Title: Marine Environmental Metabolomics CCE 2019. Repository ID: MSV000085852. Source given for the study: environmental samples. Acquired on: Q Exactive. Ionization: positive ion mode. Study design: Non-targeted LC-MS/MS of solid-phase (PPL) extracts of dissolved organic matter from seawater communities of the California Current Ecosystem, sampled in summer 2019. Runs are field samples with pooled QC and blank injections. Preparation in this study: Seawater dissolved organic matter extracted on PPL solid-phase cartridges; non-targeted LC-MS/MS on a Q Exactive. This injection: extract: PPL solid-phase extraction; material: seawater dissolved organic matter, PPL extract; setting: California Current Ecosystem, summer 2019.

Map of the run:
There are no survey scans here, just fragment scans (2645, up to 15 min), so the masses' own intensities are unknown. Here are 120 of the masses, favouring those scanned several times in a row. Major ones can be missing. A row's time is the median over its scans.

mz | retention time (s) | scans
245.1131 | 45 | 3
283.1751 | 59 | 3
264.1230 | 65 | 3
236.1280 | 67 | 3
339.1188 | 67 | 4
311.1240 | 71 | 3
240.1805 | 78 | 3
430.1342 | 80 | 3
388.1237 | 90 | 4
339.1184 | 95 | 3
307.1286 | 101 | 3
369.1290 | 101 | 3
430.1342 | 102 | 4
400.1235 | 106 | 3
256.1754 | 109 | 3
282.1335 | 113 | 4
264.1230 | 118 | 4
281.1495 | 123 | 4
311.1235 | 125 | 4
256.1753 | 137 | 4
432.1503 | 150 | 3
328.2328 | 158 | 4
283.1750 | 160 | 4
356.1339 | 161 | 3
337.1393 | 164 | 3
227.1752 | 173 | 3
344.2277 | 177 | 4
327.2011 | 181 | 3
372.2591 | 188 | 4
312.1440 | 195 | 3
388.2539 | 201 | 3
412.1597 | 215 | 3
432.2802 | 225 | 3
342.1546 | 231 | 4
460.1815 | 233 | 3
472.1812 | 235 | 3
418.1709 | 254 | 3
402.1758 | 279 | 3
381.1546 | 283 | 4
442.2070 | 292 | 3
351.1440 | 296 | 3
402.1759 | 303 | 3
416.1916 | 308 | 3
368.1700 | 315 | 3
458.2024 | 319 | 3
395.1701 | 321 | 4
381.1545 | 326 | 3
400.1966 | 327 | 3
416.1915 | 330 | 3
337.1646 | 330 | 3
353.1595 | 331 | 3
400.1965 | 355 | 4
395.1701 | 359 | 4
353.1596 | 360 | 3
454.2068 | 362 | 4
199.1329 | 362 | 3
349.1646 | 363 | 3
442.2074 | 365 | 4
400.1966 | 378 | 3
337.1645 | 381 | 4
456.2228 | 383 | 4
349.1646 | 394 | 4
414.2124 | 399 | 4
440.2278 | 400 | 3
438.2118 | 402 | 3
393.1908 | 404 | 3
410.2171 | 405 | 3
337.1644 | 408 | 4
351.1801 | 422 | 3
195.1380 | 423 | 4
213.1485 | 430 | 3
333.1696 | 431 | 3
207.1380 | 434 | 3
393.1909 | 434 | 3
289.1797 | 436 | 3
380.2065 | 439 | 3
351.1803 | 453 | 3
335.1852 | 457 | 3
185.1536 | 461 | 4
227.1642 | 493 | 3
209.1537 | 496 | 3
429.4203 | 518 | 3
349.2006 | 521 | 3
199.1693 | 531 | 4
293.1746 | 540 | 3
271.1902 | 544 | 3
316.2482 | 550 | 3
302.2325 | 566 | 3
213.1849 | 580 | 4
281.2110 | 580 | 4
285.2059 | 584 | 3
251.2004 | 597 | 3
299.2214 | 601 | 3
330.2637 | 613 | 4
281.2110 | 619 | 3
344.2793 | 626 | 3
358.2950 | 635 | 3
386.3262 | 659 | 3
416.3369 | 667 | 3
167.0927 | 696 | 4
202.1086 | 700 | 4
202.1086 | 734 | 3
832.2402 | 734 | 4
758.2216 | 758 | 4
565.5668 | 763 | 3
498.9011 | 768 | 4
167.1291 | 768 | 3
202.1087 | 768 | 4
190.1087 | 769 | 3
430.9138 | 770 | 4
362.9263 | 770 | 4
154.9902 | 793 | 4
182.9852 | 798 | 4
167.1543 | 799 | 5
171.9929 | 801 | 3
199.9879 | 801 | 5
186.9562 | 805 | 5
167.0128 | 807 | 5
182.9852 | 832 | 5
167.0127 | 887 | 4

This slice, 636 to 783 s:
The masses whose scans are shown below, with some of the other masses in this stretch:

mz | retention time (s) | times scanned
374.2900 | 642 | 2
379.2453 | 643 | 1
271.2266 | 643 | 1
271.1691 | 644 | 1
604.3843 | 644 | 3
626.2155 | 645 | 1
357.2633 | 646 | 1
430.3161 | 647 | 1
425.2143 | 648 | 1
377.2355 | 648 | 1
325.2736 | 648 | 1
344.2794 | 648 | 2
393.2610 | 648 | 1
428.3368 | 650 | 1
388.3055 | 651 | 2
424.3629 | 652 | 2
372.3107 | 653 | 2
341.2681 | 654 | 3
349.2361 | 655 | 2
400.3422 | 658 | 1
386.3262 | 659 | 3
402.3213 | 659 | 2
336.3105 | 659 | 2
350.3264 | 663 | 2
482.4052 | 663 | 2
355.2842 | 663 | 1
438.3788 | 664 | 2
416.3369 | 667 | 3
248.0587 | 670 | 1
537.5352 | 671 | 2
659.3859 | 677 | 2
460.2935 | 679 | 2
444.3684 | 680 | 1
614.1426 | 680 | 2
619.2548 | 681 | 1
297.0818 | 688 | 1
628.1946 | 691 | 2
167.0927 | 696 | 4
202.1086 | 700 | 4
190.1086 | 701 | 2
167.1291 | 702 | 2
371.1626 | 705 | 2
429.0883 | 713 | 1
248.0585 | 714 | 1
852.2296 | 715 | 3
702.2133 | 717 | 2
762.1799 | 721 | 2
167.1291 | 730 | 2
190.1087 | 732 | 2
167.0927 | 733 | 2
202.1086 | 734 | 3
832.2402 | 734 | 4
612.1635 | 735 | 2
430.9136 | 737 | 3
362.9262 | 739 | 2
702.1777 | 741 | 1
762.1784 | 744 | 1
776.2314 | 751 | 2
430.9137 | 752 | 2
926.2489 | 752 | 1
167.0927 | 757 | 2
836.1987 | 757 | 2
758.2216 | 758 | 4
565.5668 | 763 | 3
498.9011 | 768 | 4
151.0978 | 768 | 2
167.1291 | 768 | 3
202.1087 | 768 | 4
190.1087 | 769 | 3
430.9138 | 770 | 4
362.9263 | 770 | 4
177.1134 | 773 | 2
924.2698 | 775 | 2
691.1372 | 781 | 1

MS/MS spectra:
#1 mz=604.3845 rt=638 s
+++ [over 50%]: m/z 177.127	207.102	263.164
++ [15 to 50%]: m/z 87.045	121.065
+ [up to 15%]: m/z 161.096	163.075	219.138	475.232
[M+NH4]+ of C34H50O8, probably Cc1cc(CCC(=O)OCCOCCOCCOC(=O)CCc2cc(C)c(O)c(C(C)(C)C)c2)cc(C(C)(C)C)c1O.
Peak formulas, by exact mass:
- 263.164 C16H23O3+ from *CCOC(=O)CCc1cc(C)c(O)c(C(C)(C)C)c1
- 219.138 C14H19O2+ from *C(=O)CCc1cc(C)c(O)c(C(C)(C)C)c1
- 207.102 C12H15O3+
- 177.127 C12H17O+ from *Cc1cc(C)c(O)c(C(C)(C)C)c1
- 163.075 C10H11O2+
- 121.065 C8H9O+
- 87.045 C4H7O2+
Ranked candidates for C34H50O8 [M+NH4]+:
- 0.85 Cc1cc(CCC(=O)OCCOCCOCCOC(=O)CCc2cc(C)c(O)c(C(C)(C)C)c2)cc(C(C)(C)C)c1O
- 0.15 not listed

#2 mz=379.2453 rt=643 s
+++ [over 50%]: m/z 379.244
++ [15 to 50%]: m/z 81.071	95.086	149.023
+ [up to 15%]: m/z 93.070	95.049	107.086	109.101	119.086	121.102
By mass alone: 149.023 C8H5O3+, 119.086 C9H11+, 109.101 C8H13+, 107.086 C8H11+, 95.086 C7H11+, 95.049 C6H7O+, 93.070 C7H9+, 81.071 C6H9+. Possible markers: 149.023 (phthalate). Formula candidates: C20H36NaO5+, score 0.12.

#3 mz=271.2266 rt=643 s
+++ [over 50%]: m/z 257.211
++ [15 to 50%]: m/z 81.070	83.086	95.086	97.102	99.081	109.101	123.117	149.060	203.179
C16H31O3+; most likely C16H30O3 as [M+H]+. No structure assigned. Likely class: Fatty Acyls.
Peak formulas, by exact mass:
- 257.211 C15H29O3+ (loss of CH2)
- 203.179 C15H23+
- 123.117 C9H15+ (loss of C7H16O3)
- 109.101 C8H13+ (loss of C8H18O3)
- 99.081 C6H11O+ (loss of C10H20O2)
- 97.102 C7H13+ (loss of C9H18O3)
- 95.086 C7H11+ (loss of C9H20O3)
- 83.086 C6H11+ (loss of C10H20O3)
- 81.070 C6H9+ (loss of C10H22O3)

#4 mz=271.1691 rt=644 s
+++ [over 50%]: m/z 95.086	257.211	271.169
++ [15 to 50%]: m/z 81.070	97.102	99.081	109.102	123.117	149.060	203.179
Best ion formula, uncertain: C18H23O2+.
Peak formulas, by exact mass:
- 271.169 C18H23O2+ (precursor)
- 149.060 C9H9O2+ (loss of C9H14)
- 123.117 C9H15+ (loss of C9H8O2)
- 109.102 C8H13+ (loss of C10H10O2)
- 99.081 C6H11O+ (loss of C12H12O)
- 97.102 C7H13+ (loss of C11H10O2)
- 95.086 C7H11+ (loss of C11H12O2)
- 81.070 C6H9+ (loss of C12H14O2)

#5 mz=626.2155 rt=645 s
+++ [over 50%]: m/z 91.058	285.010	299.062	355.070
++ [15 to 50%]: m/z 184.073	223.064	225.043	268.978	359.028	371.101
Reads as siloxane background ion.

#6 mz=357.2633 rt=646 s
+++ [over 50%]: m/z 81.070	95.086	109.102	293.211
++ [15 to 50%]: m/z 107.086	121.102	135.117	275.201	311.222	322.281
C20H37O5+; most likely C20H36O5 as [M+H]+. No structure assigned.
Peak formulas, by exact mass:
- 311.222 C18H31O4+ (loss of C2H6O)
- 293.211 C18H29O3+
- 275.201 C18H27O2+
- 135.117 C10H15+
- 109.102 C8H13+
- 107.086 C8H11+
- 95.086 C7H11+
- 81.070 C6H9+

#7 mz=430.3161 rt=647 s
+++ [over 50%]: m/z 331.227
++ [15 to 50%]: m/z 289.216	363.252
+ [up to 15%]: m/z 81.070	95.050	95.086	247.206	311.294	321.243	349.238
C23H44NO6+; most likely C23H40O6 as [M+NH4]+. No structure assigned.
Peak formulas, by exact mass:
- 349.238 C21H33O4+
- 331.227 C21H31O3+
- 321.243 C20H33O3+
- 95.086 C7H11+
- 95.050 C6H7O+
- 81.070 C6H9+

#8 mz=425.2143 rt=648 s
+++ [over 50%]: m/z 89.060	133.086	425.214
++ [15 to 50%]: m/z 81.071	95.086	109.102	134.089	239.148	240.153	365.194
C20H34NaO8+; most likely C20H34O8 as [M+Na]+. No structure assigned. This scan alone may not settle the call.
Peak formulas, by exact mass:
- 425.214 C20H34NaO8+ (precursor)
- 365.194 C18H30NaO6+ (loss of C2H4O2)
- 240.153 C17H20O+•
- 109.102 C8H13+
- 95.086 C7H11+
- 89.060 C4H9O2+
- 81.071 C6H9+

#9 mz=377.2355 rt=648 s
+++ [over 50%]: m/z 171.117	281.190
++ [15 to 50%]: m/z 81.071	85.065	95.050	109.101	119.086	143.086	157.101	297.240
C19H37O5S+; most likely C19H36O5S as [M+H]+. No structure assigned. Likely class: Carboxylic acids and derivatives. This scan alone may not settle the call.
Peak formulas, by exact mass:
- 171.117 C13H15+
- 157.101 C12H13+
- 143.086 C11H11+
- 119.086 C9H11+
- 109.101 C8H13+
- 95.050 C6H7O+
- 85.065 C5H9O+
- 81.071 C6H9+

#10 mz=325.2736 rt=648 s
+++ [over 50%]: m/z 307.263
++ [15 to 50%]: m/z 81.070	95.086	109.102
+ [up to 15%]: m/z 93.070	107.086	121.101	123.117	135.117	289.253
Ion formula C20H37O3+; adduct and structure open.

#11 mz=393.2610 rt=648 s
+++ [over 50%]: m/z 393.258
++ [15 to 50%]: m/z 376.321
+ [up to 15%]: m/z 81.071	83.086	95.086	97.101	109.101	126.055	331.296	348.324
By mass alone: 126.055 C6H8NO2+, 109.101 C8H13+, 97.101 C7H13+, 95.086 C7H11+, 83.086 C6H11+, 81.071 C6H9+.

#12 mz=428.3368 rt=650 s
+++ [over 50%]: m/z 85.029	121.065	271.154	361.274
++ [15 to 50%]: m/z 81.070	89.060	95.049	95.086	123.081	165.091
C24H46NO5+; most likely C24H42O5 as [M+NH4]+. No structure assigned.
Peak formulas, by exact mass:
- 271.154 C14H23O5+ (loss of C10H23N)
- 165.091 C10H13O2+
- 123.081 C8H11O+
- 121.065 C8H9O+
- 95.086 C7H11+
- 95.049 C6H7O+
- 85.029 C4H5O2+
- 81.070 C6H9+

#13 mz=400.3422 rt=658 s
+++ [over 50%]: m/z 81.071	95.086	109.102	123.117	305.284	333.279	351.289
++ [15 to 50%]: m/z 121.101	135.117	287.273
C23H46NO4+; most likely C23H42O4 as [M+NH4]+. No structure assigned.
Peak formulas, by exact mass:
- 333.279 C22H37O2+
- 287.273 C21H35+
- 135.117 C10H15+
- 123.117 C9H15+
- 109.102 C8H13+
- 95.086 C7H11+
- 81.071 C6H9+

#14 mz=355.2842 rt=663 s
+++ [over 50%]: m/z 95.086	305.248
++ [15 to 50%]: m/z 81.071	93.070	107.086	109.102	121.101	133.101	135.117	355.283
C21H39O4+; most likely C21H38O4 as [M+H]+. No structure assigned.
Peak formulas, by exact mass:
- 355.283 C21H39O4+ (precursor)
- 305.248 C20H33O2+
- 135.117 C10H15+
- 109.102 C8H13+
- 107.086 C8H11+
- 95.086 C7H11+
- 93.070 C7H9+
- 81.071 C6H9+

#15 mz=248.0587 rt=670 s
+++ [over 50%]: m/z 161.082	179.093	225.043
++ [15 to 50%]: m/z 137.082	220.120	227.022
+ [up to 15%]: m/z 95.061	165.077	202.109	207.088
By mass alone: 161.082 C8H9N4+.

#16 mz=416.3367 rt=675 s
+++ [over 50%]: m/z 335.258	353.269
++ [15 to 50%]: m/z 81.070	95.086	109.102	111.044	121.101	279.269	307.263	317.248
C23H46NO5+; most likely C23H42O5 as [M+NH4]+. No structure assigned.
Peak formulas, by exact mass:
- 353.269 C21H37O4+
- 317.248 C21H33O2+
- 307.263 C20H35O2+
- 279.269 C19H35O+ (loss of C4H11NO4)
- 111.044 C6H7O2+
- 109.102 C8H13+
- 95.086 C7H11+
- 81.070 C6H9+

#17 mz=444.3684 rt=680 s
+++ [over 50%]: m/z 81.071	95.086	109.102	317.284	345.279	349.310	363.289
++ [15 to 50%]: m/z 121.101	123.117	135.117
C25H50NO5+; most likely C25H46O5 as [M+NH4]+. No structure assigned. Likely class: Fatty Acyls.
Peak formulas, by exact mass:
- 349.310 C23H41O2+
- 317.284 C22H37O+
- 135.117 C10H15+
- 123.117 C9H15+
- 109.102 C8H13+
- 95.086 C7H11+
- 81.071 C6H9+

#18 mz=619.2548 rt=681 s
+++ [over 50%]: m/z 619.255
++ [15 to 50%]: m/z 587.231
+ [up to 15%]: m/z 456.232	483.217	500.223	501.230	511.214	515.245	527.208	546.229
C36H35N4O6+; most likely C36H34N4O6 as [M+H]+. No structure assigned. Likely class: Tetrapyrroles and derivatives.
Peak formulas, by exact mass:
- 619.255 C36H35N4O6+ (precursor)
- 587.231 C35H31N4O5+ (loss of CH4O)
- 546.229 C35H32NO5+ (loss of CH3N3O)
- 527.208 C33H27N4O3+ (loss of C3H8O3)
- 501.230 C32H29N4O2+ (loss of C4H6O4)
- 500.223 C34H30NO3+ (loss of C2H5N3O3)
- 483.217 C29H29N3O4+•

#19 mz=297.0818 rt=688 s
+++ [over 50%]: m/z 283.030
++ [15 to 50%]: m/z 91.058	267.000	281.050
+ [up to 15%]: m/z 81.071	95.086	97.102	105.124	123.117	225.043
Reads as iron adduct ion (FeC10H25O4S+).

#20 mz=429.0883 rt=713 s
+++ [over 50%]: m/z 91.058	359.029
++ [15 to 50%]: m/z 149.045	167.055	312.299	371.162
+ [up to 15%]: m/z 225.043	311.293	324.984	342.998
Reads as siloxane background ion.

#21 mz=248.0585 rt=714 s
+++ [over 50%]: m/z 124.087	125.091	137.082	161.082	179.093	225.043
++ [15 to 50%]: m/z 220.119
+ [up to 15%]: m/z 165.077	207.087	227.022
Not annotated.

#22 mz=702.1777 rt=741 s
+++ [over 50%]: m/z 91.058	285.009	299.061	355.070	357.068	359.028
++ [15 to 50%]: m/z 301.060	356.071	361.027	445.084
Reads as siloxane background ion.

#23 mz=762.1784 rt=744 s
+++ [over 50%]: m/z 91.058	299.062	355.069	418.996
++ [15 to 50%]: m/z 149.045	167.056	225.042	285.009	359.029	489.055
Reads as siloxane background ion.

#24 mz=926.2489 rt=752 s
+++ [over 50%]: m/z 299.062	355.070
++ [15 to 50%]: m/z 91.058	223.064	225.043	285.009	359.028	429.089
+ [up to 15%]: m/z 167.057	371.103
Reads as siloxane background ion.

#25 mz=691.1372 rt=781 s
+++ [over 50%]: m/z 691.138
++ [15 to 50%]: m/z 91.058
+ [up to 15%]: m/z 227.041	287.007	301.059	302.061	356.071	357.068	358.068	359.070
Unknown.

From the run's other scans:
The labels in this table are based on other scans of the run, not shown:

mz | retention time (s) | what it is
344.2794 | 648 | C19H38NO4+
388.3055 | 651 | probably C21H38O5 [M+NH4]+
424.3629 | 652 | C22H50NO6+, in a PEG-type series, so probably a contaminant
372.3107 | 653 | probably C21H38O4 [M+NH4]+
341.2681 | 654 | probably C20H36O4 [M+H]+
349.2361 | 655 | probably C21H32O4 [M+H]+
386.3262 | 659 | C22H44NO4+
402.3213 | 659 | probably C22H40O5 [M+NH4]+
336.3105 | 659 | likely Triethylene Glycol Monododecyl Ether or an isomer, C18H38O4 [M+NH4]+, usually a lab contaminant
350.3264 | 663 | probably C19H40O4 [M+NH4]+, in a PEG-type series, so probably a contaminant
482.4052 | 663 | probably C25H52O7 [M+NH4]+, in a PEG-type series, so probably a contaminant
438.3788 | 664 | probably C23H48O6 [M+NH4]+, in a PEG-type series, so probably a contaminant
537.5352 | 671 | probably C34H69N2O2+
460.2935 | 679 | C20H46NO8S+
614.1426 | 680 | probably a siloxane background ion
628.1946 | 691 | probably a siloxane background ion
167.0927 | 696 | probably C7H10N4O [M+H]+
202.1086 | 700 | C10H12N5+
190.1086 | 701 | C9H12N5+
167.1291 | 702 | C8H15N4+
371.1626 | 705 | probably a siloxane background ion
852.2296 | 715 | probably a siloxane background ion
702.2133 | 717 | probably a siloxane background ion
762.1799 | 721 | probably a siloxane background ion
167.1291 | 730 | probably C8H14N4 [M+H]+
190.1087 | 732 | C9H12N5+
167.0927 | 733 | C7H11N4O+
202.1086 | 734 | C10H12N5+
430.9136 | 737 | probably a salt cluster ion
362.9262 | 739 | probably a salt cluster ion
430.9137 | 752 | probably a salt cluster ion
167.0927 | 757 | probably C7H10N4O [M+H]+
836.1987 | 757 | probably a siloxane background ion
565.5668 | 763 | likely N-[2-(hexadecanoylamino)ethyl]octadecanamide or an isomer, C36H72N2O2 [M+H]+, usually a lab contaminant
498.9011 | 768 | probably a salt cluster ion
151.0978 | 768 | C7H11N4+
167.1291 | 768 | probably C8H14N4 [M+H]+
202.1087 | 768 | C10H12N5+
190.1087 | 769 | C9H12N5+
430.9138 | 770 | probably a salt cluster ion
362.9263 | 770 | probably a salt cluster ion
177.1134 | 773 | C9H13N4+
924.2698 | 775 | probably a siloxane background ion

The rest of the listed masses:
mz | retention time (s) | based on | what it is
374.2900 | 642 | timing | probably [M+NH4]+ of the molecule that gives 357.2633 (C20H36O5)
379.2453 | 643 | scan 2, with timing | probably [M+Na]+ of the molecule that gives 357.2633 (C20H36O5)
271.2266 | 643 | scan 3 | probably C16H30O3 [M+H]+
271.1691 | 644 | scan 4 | tentatively C18H23O2+
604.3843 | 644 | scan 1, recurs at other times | likely Cc1cc(CCC(=O)OCCOCCOCCOC(=O)CCc2cc(C)c(O)c(C(C)(C)C)c2)cc(C(C)(C)C)c1O, C34H50O8 [M+NH4]+, usually a lab contaminant (perhaps background, or a peak's tail)
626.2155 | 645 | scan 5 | probably a siloxane background ion
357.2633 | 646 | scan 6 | probably C20H36O5 [M+H]+
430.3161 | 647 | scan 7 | probably C23H40O6 [M+NH4]+
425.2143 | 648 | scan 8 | probably C20H34O8 [M+Na]+
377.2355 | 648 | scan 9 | probably C19H36O5S [M+H]+
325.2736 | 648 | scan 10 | probably C20H37O3+
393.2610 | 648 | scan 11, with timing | probably [M+Na]+ of the molecule that gives 388.3055 (C21H38O5)
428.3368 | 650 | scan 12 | probably C24H42O5 [M+NH4]+
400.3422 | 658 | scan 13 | probably C23H42O4 [M+NH4]+
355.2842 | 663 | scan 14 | probably C21H38O4 [M+H]+
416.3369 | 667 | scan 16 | probably C23H42O5 [M+NH4]+
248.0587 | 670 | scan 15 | unknown
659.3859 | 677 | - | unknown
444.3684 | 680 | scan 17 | probably C25H46O5 [M+NH4]+
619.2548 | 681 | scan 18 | probably C36H34N4O6 [M+H]+
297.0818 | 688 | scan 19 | probably an iron adduct ion
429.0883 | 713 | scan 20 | probably a siloxane background ion
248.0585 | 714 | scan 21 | unknown
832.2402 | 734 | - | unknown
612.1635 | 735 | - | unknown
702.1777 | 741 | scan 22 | probably a siloxane background ion
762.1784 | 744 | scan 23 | probably a siloxane background ion
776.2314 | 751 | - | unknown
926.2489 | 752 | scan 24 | probably a siloxane background ion
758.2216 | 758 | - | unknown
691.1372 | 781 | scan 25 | unknown

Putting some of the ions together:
- At 646 s, 3 masses probably come from one molecule, C20H36O5: 357.2633 [M+H]+, 379.2453 [M+Na]+ and 374.2900 [M+NH4]+.
- At 651 s, 2 masses probably come from one molecule, C21H38O5: 388.3055 [M+NH4]+ and 393.2610 [M+Na]+.